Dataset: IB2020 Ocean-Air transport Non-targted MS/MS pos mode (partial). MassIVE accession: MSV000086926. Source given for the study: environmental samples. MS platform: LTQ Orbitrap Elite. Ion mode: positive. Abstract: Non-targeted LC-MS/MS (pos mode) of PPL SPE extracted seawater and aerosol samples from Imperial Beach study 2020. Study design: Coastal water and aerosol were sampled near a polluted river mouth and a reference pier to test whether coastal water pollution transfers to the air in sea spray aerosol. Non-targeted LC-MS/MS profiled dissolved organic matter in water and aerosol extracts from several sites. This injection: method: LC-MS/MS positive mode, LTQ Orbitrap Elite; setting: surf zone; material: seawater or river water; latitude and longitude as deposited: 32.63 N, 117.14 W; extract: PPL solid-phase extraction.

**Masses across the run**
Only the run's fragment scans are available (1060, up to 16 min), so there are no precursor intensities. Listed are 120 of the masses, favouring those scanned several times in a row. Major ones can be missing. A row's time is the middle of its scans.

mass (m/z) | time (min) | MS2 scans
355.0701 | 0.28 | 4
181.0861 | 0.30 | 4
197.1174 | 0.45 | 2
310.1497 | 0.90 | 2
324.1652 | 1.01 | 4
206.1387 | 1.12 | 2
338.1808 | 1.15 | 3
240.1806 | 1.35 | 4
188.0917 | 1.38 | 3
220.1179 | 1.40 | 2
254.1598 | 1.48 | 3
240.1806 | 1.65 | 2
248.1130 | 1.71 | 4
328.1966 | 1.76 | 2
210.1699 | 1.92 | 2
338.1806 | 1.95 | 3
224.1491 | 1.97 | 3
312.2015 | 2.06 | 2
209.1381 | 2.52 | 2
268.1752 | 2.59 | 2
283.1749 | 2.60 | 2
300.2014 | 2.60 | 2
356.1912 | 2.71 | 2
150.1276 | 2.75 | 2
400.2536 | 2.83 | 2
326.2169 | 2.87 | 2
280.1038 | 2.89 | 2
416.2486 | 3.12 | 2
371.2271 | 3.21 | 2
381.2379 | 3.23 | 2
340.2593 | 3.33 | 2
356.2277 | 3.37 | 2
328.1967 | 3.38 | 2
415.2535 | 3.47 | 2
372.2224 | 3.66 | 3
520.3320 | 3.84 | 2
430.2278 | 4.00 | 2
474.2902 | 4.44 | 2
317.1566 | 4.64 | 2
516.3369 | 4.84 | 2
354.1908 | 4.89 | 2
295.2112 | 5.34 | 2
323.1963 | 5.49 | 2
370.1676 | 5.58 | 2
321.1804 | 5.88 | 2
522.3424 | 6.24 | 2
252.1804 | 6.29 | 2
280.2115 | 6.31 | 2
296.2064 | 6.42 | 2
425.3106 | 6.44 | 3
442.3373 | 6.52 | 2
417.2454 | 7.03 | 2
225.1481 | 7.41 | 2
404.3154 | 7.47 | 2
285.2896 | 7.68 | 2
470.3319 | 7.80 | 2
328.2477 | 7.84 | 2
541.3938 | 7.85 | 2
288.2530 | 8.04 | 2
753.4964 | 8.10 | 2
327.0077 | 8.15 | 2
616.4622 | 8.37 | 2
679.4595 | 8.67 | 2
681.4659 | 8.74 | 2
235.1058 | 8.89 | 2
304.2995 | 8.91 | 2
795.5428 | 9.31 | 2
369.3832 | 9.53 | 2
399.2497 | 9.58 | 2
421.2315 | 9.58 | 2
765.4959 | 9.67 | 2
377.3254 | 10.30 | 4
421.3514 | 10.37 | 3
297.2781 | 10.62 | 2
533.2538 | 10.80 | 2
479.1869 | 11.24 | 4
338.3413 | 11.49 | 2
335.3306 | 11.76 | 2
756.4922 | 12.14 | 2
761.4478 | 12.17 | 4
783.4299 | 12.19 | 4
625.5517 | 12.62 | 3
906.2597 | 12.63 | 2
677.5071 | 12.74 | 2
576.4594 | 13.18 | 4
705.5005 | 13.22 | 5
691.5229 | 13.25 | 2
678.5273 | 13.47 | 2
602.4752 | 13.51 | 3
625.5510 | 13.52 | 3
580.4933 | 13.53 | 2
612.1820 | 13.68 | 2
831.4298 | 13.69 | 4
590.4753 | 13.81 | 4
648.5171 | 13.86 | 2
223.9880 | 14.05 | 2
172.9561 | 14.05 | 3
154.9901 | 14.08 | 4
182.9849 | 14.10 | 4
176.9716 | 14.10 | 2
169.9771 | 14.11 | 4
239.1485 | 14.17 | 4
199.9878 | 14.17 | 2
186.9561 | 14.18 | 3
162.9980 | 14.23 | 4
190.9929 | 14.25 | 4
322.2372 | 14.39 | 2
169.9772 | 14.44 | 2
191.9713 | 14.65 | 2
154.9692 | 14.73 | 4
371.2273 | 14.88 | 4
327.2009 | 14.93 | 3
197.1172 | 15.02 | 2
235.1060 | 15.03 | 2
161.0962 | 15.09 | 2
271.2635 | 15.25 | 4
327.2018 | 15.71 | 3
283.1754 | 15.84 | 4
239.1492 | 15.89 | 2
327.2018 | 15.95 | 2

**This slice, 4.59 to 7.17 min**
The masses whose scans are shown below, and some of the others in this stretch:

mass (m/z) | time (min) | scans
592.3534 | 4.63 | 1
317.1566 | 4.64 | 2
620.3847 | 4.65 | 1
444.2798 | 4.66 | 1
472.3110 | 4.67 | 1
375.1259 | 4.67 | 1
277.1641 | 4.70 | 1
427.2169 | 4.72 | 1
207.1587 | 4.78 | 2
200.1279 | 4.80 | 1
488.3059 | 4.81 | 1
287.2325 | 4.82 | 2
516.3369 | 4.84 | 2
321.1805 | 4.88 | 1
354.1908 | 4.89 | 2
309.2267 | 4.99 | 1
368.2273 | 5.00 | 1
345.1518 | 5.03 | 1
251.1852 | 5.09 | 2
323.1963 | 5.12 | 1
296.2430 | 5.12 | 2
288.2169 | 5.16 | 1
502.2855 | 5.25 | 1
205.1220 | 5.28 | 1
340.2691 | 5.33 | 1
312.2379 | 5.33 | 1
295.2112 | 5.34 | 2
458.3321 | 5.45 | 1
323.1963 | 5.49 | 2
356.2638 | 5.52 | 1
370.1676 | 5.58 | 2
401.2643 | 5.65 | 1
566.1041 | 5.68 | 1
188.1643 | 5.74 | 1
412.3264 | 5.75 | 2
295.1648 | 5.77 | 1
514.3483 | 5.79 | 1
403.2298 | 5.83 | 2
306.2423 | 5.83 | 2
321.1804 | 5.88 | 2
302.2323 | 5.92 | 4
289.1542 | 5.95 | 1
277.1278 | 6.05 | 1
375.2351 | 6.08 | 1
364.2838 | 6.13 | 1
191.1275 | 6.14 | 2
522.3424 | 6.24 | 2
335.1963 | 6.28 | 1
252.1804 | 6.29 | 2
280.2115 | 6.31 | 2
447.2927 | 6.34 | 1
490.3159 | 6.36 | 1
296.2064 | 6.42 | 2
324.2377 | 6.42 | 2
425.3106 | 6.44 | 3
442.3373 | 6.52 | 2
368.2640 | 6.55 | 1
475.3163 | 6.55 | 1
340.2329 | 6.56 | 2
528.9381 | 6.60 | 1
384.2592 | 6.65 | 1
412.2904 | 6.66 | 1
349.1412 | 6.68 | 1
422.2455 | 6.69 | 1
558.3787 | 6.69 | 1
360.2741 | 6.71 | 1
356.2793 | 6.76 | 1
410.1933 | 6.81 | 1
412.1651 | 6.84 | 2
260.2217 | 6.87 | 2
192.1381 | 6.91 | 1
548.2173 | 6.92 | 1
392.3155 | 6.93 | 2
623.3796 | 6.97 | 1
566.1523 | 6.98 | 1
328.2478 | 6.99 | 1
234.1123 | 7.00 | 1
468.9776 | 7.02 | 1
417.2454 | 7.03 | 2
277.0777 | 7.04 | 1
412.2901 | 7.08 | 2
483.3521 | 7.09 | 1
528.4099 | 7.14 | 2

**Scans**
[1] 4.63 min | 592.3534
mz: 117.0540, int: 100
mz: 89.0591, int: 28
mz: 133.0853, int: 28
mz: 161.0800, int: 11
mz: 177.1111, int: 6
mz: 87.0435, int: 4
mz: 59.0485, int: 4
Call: Likely COC(=O)COCCOCCOCCOCCOCCOCCOCCOCCOCCOCCOCCO (C25H50O14, [M+NH4]+). Likely class: Carboxylic acids and derivatives.
Annotated peaks: 87.0435 = C4H7O2+ | 89.0591 = C4H9O2+ from *CCOCCO | 117.0540 = C5H9O3+ | 133.0853 = C6H13O3+ from *CCOCCOCCO | 161.0800 = C7H13O4+ | 177.1111 = C8H17O4+ from *CCOCCOCCOCCO
Possible structures for C25H50O14 [M+NH4]+ (probability): 0.74 COC(=O)COCCOCCOCCOCCOCCOCCOCCOCCOCCOCCOCCO | 0.26 other

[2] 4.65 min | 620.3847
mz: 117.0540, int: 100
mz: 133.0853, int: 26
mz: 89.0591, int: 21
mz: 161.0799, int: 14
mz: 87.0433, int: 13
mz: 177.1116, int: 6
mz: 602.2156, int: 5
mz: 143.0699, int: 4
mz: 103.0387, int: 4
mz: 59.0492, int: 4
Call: Likely formula C27H54O14 ([M+NH4]+, ion C27H58NO14+). Likely class: Carboxylic acids and derivatives.
Annotated peaks: 87.0433 = C4H7O2+ | 89.0591 = C4H9O2+ | 117.0540 = C5H9O3+ | 133.0853 = C6H13O3+ | 143.0699 = C7H11O3+ | 161.0799 = C7H13O4+ | 177.1116 = C8H17O4+
Possible structures for C27H54O14 [M+NH4]+ (probability): 0.42 CCOCCOCCOCCOCCOCCOCCOCCOCCOCCOCCOCCOCC(=O)OC | 0.58 other

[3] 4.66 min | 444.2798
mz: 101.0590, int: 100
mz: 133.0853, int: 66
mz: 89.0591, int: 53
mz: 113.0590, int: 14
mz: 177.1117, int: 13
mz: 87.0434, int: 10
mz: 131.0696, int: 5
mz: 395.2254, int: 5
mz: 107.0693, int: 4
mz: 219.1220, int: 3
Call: Likely formula C19H38O10 ([M+NH4]+, ion C19H42NO10+).
Annotated peaks: 87.0434 = C4H7O2+ | 89.0591 = C4H9O2+ | 101.0590 = C5H9O2+ | 113.0590 = C6H9O2+ | 131.0696 = C6H11O3+ | 133.0853 = C6H13O3+ | 177.1117 = C8H17O4+ | 395.2254 = C18H35O9+
Possible structures for C19H38O10 [M+NH4]+ (probability): 0.07 COC(=O)CCCOCCOCCOCCOCCOCCOCCOCCO (in silico) | 0.06 CCOC(=O)CCOCCOCCOCCOCCOCCOCCOCCO | 0.87 other

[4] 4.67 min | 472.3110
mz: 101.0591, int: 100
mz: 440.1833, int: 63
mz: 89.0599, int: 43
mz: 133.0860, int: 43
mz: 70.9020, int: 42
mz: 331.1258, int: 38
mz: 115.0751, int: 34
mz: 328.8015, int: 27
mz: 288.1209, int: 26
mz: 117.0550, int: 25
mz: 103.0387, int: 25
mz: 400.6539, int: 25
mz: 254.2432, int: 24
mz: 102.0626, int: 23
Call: Tentative composition C21H46NO10+. This scan alone may not settle the call.

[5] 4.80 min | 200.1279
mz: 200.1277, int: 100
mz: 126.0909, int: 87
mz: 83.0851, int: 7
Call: Likely formula C10H17NO3 ([M+H]+, ion C10H18NO3+).
Annotated peaks: 83.0851 = C6H11+ | 126.0909 = C7H12NO+ loss of C3H6O2 | 200.1277 = precursor

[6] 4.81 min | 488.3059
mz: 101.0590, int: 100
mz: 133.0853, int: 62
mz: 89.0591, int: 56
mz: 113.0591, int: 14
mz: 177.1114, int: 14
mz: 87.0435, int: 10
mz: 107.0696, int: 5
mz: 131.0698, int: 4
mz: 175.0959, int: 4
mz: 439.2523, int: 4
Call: Likely formula C21H42O11 ([M+NH4]+, ion C21H46NO11+).
Annotated peaks: 87.0435 = C4H7O2+ | 89.0591 = C4H9O2+ | 101.0590 = C5H9O2+ | 107.0696 = C4H11O3+ | 113.0591 = C6H9O2+ | 131.0698 = C6H11O3+ | 133.0853 = C6H13O3+ | 177.1114 = C8H17O4+

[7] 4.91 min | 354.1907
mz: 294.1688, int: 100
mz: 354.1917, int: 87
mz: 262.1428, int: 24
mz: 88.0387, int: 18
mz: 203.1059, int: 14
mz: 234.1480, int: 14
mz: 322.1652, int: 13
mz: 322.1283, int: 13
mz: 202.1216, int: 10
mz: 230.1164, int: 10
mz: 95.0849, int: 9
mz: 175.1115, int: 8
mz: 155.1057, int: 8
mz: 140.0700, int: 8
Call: Likely formula C18H27NO6 ([M+H]+, ion C18H28NO6+). Likely class: Carboxylic acids and derivatives.
Annotated peaks: 88.0387 = C3H6NO2+ | 95.0849 = C7H11+ | 140.0700 = C7H10NO2+ | 155.1057 = C9H15O2+ | 175.1115 = C12H15O+ | 202.1216 = C13H16NO+ | 203.1059 = C13H15O2+ | 234.1480 = C14H20NO2+ | 262.1428 = C15H20NO3+ loss of C3H8O3 | 294.1688 = C16H24NO4+ loss of C2H4O2 | 354.1917 = precursor
Possible structures for C18H27NO6 [M+H]+ (probability): 0.12 COC(=O)CC1C(C(C)=CC=CC(C)C(=O)OC)CNC1C(=O)OC (in silico) | 0.88 other

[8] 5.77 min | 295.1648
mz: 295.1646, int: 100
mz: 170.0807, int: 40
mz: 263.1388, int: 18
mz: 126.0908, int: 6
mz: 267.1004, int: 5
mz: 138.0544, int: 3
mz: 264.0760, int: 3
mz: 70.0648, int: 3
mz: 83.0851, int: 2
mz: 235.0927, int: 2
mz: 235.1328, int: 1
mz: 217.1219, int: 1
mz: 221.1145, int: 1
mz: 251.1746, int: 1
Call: Tentative composition C15H23N2O4+.
Annotated peaks: 70.0648 = C4H8N+ | 83.0851 = C6H11+ | 126.0908 = C7H12NO+ | 138.0544 = C7H8NO2+ | 170.0807 = C8H12NO3+ | 263.1388 = C14H19N2O3+ loss of CH4O | 295.1646 = precursor

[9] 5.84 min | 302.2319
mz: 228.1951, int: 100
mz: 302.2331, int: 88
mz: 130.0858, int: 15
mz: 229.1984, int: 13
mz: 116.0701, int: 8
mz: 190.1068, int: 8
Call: Formula candidates: C16H32NO4+, score 0.88. Assuming C16H32NO4+: fragment formulas: 228.1951 C13H26NO2+, 190.1068 C8H16NO4+, 130.0858 C6H12NO2+, 116.0701 C5H10NO2+. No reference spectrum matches.

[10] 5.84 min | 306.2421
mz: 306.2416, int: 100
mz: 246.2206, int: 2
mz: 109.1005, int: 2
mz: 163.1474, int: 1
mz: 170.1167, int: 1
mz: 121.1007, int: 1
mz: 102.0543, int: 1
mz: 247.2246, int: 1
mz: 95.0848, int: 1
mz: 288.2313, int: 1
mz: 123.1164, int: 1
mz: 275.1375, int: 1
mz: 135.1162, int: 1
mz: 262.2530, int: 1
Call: Ion formula C19H32NO2+; adduct and structure open.
Annotated peaks: 95.0848 = C7H11+ | 102.0543 = C4H8NO2+ | 109.1005 = C8H13+ | 121.1007 = C9H13+ | 123.1164 = C9H15+ | 135.1162 = C10H15+ | 163.1474 = C12H19+ | 170.1167 = C9H16NO2+ | 246.2206 = C17H28N+ loss of C2H4O2 | 288.2313 = C19H30NO+ loss of H2O | 306.2416 = precursor

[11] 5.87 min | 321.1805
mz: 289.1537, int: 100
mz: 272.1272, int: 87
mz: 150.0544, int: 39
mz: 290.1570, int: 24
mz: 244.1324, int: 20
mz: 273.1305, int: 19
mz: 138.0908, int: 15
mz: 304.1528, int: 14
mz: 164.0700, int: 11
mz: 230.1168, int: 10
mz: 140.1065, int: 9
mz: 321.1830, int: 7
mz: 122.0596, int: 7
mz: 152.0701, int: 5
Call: Likely formula C17H24N2O4 ([M+H]+, ion C17H25N2O4+).
Annotated peaks: 122.0596 = C7H8NO+ | 138.0908 = C8H12NO+ | 140.1065 = C8H14NO+ | 150.0544 = C8H8NO2+ | 152.0701 = C8H10NO2+ | 164.0700 = C9H10NO2+ | 230.1168 = C14H16NO2+ loss of C3H9NO2 | 244.1324 = C15H18NO2+ loss of C2H7NO2 | 272.1272 = C16H18NO3+ | 289.1537 = C16H21N2O3+ loss of CH4O | 304.1528 = C17H22NO4+ loss of NH3 | 321.1830 = precursor

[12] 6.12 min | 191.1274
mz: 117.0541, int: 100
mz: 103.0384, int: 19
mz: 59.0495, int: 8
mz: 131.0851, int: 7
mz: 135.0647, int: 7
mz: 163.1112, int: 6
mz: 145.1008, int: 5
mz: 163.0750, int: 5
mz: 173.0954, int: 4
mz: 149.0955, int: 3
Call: Likely formula C9H18O4 ([M+H]+, ion C9H19O4+).
Annotated peaks: 59.0495 = C3H7O+ | 103.0384 = C4H7O3+ loss of C5H12O | 117.0541 = C5H9O3+ loss of C4H10O | 135.0647 = C5H11O4+ loss of C4H8

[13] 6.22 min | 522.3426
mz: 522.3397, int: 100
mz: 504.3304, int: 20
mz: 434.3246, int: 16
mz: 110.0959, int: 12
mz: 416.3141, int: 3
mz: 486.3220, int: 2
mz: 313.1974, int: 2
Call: Tentative composition C29H48NO7+.
Annotated peaks: 110.0959 = C7H12N+ | 416.3141 = C26H42NO3+ | 434.3246 = C26H44NO4+ loss of C3H4O3 | 504.3304 = C29H46NO6+ loss of H2O | 522.3397 = precursor

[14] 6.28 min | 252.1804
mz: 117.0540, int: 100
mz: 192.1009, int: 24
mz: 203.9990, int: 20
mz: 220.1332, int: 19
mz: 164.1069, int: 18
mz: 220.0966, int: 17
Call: Tentative composition C11H26NO5+.
Annotated peaks: 117.0540 = C5H9O3+ | 164.1069 = C10H14NO+
Possible structures for C11H22O5 [M+NH4]+ (probability): 0.34 methyl 2-[2-(2-butoxyethoxy)ethoxy]acetate, CCCCOCCOCCOCC(=O)OC | 0.66 other

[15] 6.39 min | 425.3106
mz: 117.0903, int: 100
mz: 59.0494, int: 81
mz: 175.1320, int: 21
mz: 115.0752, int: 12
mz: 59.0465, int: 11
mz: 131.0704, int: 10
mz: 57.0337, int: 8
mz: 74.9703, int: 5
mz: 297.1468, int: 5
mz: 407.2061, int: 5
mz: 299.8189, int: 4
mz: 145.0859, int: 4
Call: [M+H]+ of C21H44O8; best candidate, uncertain: PPG (7), CC(O)COC(C)COC(C)COC(C)COC(C)COC(C)COC(C)CO. Likely class: Organooxygen compounds.
Annotated peaks: 57.0337 = C3H5O+ | 59.0494 = C3H7O+ | 115.0752 = C6H11O2+ | 117.0903 = C6H13O2+ | 131.0704 = C6H11O3+ | 145.0859 = C7H13O3+ | 175.1320 = C9H19O3+
Possible structures for C21H44O8 [M+H]+ (probability): 0.67 PPG (7), CC(O)COC(C)COC(C)COC(C)COC(C)COC(C)COC(C)CO | 0.33 other

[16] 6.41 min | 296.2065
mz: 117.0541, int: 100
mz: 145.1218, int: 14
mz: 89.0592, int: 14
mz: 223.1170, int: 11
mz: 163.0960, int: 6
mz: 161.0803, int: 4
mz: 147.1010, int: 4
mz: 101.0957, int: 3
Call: [M+NH4]+ of C13H26O6; best candidate, uncertain: methyl 2-[2-[2-(2-butoxyethoxy)ethoxy]ethoxy]acetate, CCCCOCCOCCOCCOCC(=O)OC.
Annotated peaks: 89.0592 = C4H9O2+ | 117.0541 = C5H9O3+ | 145.1218 = C8H17O2+ | 163.0960 = C7H15O4+ | 223.1170 = C9H19O6+ loss of C4H11N
Possible structures for C13H26O6 [M+NH4]+ (probability): 0.66 methyl 2-[2-[2-(2-butoxyethoxy)ethoxy]ethoxy]acetate, CCCCOCCOCCOCCOCC(=O)OC | 0.34 other

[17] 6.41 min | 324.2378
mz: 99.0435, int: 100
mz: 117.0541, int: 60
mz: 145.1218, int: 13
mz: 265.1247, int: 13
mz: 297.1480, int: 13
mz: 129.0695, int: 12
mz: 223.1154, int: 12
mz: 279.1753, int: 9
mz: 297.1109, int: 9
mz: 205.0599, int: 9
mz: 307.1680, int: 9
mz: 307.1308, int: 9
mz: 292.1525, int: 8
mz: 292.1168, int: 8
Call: Tentative composition C15H34NO6+.
Annotated peaks: 99.0435 = C5H7O2+ | 117.0541 = C5H9O3+ | 129.0695 = C10H9+ | 145.1218 = C8H17O2+

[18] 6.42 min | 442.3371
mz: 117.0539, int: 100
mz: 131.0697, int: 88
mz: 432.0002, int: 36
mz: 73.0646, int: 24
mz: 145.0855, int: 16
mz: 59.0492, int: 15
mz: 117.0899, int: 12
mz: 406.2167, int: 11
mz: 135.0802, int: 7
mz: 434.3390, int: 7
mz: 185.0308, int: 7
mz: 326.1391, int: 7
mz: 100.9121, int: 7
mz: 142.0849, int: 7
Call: [M+NH4]+ of C21H44O8; best candidate, uncertain: PPG (7), CC(O)COC(C)COC(C)COC(C)COC(C)COC(C)COC(C)CO. This scan alone may not settle the call.
Annotated peaks: 59.0492 = C3H7O+ | 73.0646 = C4H9O+ | 117.0539 = C5H9O3+ | 117.0899 = C6H13O2+ | 131.0697 = C6H11O3+ | 135.0802 = C9H11O+ | 145.0855 = C7H13O3+
Possible structures for C21H44O8 [M+NH4]+ (probability): 0.60 PPG (7), CC(O)COC(C)COC(C)COC(C)COC(C)COC(C)COC(C)CO | 0.40 other

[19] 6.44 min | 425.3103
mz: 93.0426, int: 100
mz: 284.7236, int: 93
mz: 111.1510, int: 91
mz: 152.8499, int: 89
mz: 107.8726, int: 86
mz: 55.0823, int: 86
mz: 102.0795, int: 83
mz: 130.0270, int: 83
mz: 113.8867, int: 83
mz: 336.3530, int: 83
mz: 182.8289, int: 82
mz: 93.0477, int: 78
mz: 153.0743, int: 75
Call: Tentative composition C21H45O8+. This scan alone may not settle the call.

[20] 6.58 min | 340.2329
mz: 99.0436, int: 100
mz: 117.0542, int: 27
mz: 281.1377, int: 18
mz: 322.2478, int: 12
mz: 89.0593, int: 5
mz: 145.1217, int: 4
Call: [M+NH4]+ of C15H30O7; best candidate, uncertain: CCCCOCCOCCOCCOCCOCC(=O)OC. This scan alone may not settle the call.
Annotated peaks: 89.0593 = C4H9O2+ | 99.0436 = C5H7O2+ | 117.0542 = C5H9O3+ | 145.1217 = C8H17O2+
Possible structures for C15H30O7 [M+NH4]+ (probability): 0.69 CCCCOCCOCCOCCOCCOCC(=O)OC | 0.31 other

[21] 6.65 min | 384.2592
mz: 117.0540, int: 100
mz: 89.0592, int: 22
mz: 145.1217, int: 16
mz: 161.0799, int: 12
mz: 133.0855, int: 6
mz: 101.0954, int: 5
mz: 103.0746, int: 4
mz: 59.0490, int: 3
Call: Formula candidates: C17H38NO8+, score 0.78. Assuming C17H38NO8+: fragments: 161.0799 C7H13O4+, 145.1217 C8H17O2+, 133.0855 C6H13O3+, 117.0540 C5H9O3+, 101.0954 C6H13O+, 89.0592 C4H9O2+. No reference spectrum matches.

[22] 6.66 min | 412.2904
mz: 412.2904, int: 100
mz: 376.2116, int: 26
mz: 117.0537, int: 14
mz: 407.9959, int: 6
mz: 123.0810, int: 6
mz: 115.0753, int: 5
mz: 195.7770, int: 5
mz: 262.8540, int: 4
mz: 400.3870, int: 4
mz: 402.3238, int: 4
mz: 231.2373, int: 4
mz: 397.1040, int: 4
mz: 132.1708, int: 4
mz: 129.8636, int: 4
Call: Ion formula C19H42NO8+; adduct and structure open. This scan alone may not settle the call.

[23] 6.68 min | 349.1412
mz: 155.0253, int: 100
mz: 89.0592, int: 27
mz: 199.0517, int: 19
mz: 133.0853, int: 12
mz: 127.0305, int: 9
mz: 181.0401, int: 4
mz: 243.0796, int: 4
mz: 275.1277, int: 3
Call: Small ions: 133.0853 C6H13O3+, 89.0592 C4H9O2+. Formula: undetermined. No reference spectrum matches.

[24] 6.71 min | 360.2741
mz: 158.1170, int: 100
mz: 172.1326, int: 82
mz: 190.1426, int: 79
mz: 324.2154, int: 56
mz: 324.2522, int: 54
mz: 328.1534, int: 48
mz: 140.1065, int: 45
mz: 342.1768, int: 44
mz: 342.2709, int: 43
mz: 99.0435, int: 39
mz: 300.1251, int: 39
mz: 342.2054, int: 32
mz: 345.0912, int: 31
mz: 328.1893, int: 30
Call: Tentative composition C19H38NO5+.

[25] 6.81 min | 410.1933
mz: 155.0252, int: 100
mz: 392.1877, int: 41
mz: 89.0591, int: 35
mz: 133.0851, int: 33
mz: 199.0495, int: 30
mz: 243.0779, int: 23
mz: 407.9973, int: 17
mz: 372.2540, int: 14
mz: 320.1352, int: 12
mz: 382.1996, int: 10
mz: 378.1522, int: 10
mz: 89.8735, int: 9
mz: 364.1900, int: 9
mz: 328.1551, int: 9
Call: Small ions: 133.0851 C6H13O3+, 89.0591 C4H9O2+. Formula: undetermined. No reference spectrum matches.

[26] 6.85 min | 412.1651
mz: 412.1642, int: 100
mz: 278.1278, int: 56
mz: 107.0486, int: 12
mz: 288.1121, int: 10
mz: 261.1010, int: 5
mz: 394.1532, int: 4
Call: Putatively Coelenteramide (C25H21N3O3, [M+H]+): O=C(Cc1ccc(O)cc1)Nc1ncc(-c2ccc(O)cc2)nc1Cc1ccccc1. Compound class: Benzenoids > Benzene and substituted derivatives.
Annotated peaks: 107.0486 = C7H7O+ hydroxybenzyl | 261.1010 = C17H13N2O+ from *c1ncc(-c2ccc(O)cc2)nc1Cc1ccccc1 | 278.1278 = C17H16N3O+ from *Nc1ncc(-c2ccc(O)cc2)nc1Cc1ccccc1 | 288.1121 = C18H14N3O+ | 394.1532 = C25H20N3O2+ loss of H2O | 412.1642 = precursor

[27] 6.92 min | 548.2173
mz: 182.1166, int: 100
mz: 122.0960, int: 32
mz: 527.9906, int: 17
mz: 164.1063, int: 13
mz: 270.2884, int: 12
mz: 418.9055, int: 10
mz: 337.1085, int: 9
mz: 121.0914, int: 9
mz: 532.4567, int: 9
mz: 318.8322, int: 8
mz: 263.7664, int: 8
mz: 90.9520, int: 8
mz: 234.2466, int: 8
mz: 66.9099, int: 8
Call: Small ions: 164.1063 C10H14NO+, 122.0960 C8H12N+. Formula: undetermined. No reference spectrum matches.

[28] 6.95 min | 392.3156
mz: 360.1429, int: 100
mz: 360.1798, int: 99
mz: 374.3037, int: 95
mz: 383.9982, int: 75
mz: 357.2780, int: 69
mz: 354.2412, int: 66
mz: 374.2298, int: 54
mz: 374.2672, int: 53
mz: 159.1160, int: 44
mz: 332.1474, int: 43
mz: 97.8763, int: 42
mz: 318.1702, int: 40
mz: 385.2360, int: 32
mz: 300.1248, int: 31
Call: Ion formula C24H42NO3+; adduct and structure open.

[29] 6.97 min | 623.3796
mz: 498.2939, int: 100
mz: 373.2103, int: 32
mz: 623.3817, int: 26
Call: Tentative composition C35H51N4O6+.
Annotated peaks: 373.2103 = C21H29N2O4+ | 498.2939 = C28H40N3O5+ | 623.3817 = precursor

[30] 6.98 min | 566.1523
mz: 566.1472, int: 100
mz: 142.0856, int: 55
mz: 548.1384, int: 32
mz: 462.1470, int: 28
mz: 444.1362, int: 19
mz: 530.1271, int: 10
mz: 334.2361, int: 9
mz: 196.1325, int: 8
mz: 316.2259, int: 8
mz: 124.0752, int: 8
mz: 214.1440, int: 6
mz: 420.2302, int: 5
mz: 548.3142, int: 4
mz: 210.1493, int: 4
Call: Small ions: 142.0856 C7H12NO2+, 124.0752 C7H10NO+. Formula: undetermined. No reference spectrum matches.

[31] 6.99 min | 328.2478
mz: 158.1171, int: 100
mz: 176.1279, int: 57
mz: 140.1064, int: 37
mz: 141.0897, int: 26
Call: Likely CC(C)CC1NC(=O)CCCCCCCC(C)OC(=O)CC1O or a close isomer (C18H33NO4, [M+H]+).
Annotated peaks: 140.1064 = C8H14NO+ | 141.0897 = C8H13O2+ | 158.1171 = C8H16NO2+ | 176.1279 = C8H18NO3+
Possible structures for C18H33NO4 [M+H]+ (probability): 0.31 CC(C)CC1NC(=O)CCCCCCCC(C)OC(=O)CC1O | 0.69 other

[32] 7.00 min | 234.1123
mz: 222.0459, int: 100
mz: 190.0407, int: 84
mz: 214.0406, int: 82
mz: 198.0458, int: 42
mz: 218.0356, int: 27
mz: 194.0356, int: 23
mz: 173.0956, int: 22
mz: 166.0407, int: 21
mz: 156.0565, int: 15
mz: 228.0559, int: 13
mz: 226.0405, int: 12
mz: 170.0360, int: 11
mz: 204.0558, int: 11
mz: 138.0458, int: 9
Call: Tentative composition C13H16NO3+.

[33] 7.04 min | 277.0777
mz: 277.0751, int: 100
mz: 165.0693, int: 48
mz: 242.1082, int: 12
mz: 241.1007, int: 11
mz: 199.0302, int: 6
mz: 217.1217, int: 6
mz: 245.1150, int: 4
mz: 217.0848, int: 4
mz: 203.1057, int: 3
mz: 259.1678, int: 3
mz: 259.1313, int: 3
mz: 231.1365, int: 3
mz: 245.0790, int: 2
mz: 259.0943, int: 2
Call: [M+H-H2O]+ of C19H15ClO; best candidate, uncertain: (2-Chlorophenyl)diphenylmethanol, OC(c1ccccc1)(c1ccccc1)c1ccccc1Cl. Likely class: Triphenyl compounds.
Annotated peaks: 165.0693 = C13H9+ | 199.0302 = C13H8Cl+ loss of C6H6 | 241.1007 = C19H13+ loss of HCl | 242.1082 = C19H14+• | 277.0751 = precursor
Possible structures (probability): 0.68 (2-Chlorophenyl)diphenylmethanol, OC(c1ccccc1)(c1ccccc1)c1ccccc1Cl as [M+H-H2O]+ | 0.07 (4-chlorophenyl)-diphenylmethanol, OC(c1ccccc1)(c1ccccc1)c1ccc(Cl)cc1 as [M+H-H2O]+ | 0.07 9-(2-chlorophenyl)-9H-fluorene, Clc1ccccc1C1c2ccccc2-c2ccccc21 as [M+H]+ | 0.18 other

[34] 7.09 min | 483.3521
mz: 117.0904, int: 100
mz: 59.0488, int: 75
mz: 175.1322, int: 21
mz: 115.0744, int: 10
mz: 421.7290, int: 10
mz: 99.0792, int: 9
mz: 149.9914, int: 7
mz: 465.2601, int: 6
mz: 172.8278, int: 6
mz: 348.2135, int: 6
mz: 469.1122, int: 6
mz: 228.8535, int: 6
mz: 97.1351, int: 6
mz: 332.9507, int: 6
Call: Likely PPG (8), CC(O)COC(C)COC(C)COC(C)COC(C)COC(C)COC(C)COC(C)CO or a close isomer (C24H50O9, [M+H]+). Likely class: Organooxygen compounds. This scan alone may not settle the call.
Annotated peaks: 59.0488 = C3H7O+ | 99.0792 = C6H11O+ | 115.0744 = C6H11O2+ | 117.0904 = C6H13O2+ | 175.1322 = C9H19O3+
Possible structures for C24H50O9 [M+H]+ (probability): 0.42 PPG (8), CC(O)COC(C)COC(C)COC(C)COC(C)COC(C)COC(C)COC(C)CO | 0.58 other

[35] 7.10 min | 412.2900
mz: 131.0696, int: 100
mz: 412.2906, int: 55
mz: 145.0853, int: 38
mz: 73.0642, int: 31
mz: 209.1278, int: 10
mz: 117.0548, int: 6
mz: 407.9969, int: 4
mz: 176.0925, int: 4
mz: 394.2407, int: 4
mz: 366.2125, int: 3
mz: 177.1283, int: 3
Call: Likely formula C19H38O8 ([M+NH4]+, ion C19H42NO8+). This scan alone may not settle the call.
Annotated peaks: 73.0642 = C4H9O+ | 117.0548 = C5H9O3+ | 131.0696 = C6H11O3+ | 145.0853 = C7H13O3+ | 412.2906 = precursor

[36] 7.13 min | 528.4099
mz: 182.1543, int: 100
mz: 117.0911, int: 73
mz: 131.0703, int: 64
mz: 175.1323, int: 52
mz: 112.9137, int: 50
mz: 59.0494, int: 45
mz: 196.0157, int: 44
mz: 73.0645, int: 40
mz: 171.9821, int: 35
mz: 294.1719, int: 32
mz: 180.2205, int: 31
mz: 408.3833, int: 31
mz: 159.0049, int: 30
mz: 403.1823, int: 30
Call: Ion formula C26H58NO9+; adduct and structure open. This scan alone may not settle the call.

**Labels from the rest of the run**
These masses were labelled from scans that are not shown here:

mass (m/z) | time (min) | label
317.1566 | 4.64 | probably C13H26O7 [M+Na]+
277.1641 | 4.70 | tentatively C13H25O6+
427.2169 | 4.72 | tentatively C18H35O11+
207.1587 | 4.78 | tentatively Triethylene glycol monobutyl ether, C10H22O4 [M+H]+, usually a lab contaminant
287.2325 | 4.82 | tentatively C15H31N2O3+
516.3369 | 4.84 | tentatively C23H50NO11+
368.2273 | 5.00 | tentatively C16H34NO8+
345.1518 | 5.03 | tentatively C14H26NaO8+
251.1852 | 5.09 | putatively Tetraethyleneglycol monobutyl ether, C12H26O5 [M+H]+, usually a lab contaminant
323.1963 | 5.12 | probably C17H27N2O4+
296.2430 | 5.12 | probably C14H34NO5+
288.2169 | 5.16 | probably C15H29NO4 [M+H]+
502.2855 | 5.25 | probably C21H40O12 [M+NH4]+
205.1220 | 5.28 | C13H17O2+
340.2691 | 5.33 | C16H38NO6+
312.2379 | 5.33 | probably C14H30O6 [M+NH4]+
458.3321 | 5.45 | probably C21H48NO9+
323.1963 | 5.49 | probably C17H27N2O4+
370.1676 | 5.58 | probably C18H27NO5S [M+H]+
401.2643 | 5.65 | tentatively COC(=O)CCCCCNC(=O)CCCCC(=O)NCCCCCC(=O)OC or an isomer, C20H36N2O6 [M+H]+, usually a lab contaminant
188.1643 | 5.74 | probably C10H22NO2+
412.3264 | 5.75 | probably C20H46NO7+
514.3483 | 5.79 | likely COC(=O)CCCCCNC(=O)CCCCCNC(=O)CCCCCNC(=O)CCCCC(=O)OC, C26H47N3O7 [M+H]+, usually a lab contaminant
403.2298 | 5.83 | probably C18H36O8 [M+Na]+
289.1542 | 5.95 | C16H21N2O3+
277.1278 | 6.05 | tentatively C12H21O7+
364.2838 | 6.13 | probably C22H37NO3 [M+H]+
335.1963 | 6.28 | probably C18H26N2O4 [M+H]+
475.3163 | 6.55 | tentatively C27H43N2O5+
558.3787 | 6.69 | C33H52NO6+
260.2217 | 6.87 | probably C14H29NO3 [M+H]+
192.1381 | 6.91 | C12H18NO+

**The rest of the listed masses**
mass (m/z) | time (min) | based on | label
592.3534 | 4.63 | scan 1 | likely COC(=O)COCCOCCOCCOCCOCCOCCOCCOCCOCCOCCOCCO, C25H50O14 [M+NH4]+, usually a lab contaminant
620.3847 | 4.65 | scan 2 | probably C27H54O14 [M+NH4]+
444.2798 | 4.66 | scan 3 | probably C19H38O10 [M+NH4]+
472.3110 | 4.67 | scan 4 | tentatively C21H46NO10+
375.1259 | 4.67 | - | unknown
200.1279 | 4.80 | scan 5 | probably C10H17NO3 [M+H]+
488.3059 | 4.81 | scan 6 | probably C21H42O11 [M+NH4]+
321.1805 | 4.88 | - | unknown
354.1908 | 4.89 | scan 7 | probably C18H27NO6 [M+H]+
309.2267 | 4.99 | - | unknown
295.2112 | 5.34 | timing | probably [M+H]+ of the molecule that gives 312.2379 (C14H30O6)
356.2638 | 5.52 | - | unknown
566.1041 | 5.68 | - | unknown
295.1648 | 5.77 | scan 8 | tentatively C15H23N2O4+
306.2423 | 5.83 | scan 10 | C19H32NO2+
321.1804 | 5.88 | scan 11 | probably C17H24N2O4 [M+H]+
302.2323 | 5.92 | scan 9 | unknown
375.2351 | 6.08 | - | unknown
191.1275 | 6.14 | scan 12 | probably C9H18O4 [M+H]+
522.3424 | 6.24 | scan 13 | tentatively C29H48NO7+
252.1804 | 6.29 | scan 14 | tentatively C11H26NO5+
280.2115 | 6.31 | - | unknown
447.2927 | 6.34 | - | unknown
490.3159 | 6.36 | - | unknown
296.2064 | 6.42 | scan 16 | tentatively methyl 2-[2-[2-(2-butoxyethoxy)ethoxy]ethoxy]acetate, C13H26O6 [M+NH4]+, usually a lab contaminant
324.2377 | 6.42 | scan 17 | tentatively C15H34NO6+
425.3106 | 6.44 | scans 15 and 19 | tentatively PPG (7), C21H44O8 [M+H]+, usually a lab contaminant
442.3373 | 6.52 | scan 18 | tentatively PPG (7), C21H44O8 [M+NH4]+, usually a lab contaminant
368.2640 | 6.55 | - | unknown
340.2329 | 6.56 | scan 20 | tentatively CCCCOCCOCCOCCOCCOCC(=O)OC, C15H30O7 [M+NH4]+, usually a lab contaminant
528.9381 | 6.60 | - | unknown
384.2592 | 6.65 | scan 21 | unknown
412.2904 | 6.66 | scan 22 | probably C19H42NO8+
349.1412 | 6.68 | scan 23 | unknown
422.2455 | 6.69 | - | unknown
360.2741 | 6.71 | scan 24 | tentatively C19H38NO5+
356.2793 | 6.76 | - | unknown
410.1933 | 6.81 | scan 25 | unknown
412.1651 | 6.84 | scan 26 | putatively Coelenteramide, C25H21N3O3 [M+H]+
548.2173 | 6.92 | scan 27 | unknown
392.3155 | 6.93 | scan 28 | probably C24H42NO3+
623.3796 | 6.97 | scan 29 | tentatively C35H51N4O6+
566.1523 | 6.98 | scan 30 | unknown
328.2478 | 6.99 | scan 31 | likely CC(C)CC1NC(=O)CCCCCCCC(C)OC(=O)CC1O or an isomer, C18H33NO4 [M+H]+
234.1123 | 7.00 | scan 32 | tentatively C13H16NO3+
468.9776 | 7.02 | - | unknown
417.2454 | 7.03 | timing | probably [M+Na]+ of the molecule that gives 412.2901 (C19H38O8)
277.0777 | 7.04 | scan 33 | tentatively (2-Chlorophenyl)diphenylmethanol, C19H15ClO [M+H-H2O]+
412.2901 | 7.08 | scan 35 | probably C19H38O8 [M+NH4]+
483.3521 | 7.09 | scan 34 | likely PPG (8) or an isomer, C24H50O9 [M+H]+, usually a lab contaminant
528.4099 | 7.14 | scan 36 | probably C26H58NO9+

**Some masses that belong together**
- At 5.33 min, 2 masses probably come from one molecule, C14H30O6: 312.2379 [M+NH4]+ and 295.2112 [M+H]+.
- At 7.08 min, 2 masses probably come from one molecule, C19H38O8: 412.2901 [M+NH4]+ and 417.2454 [M+Na]+.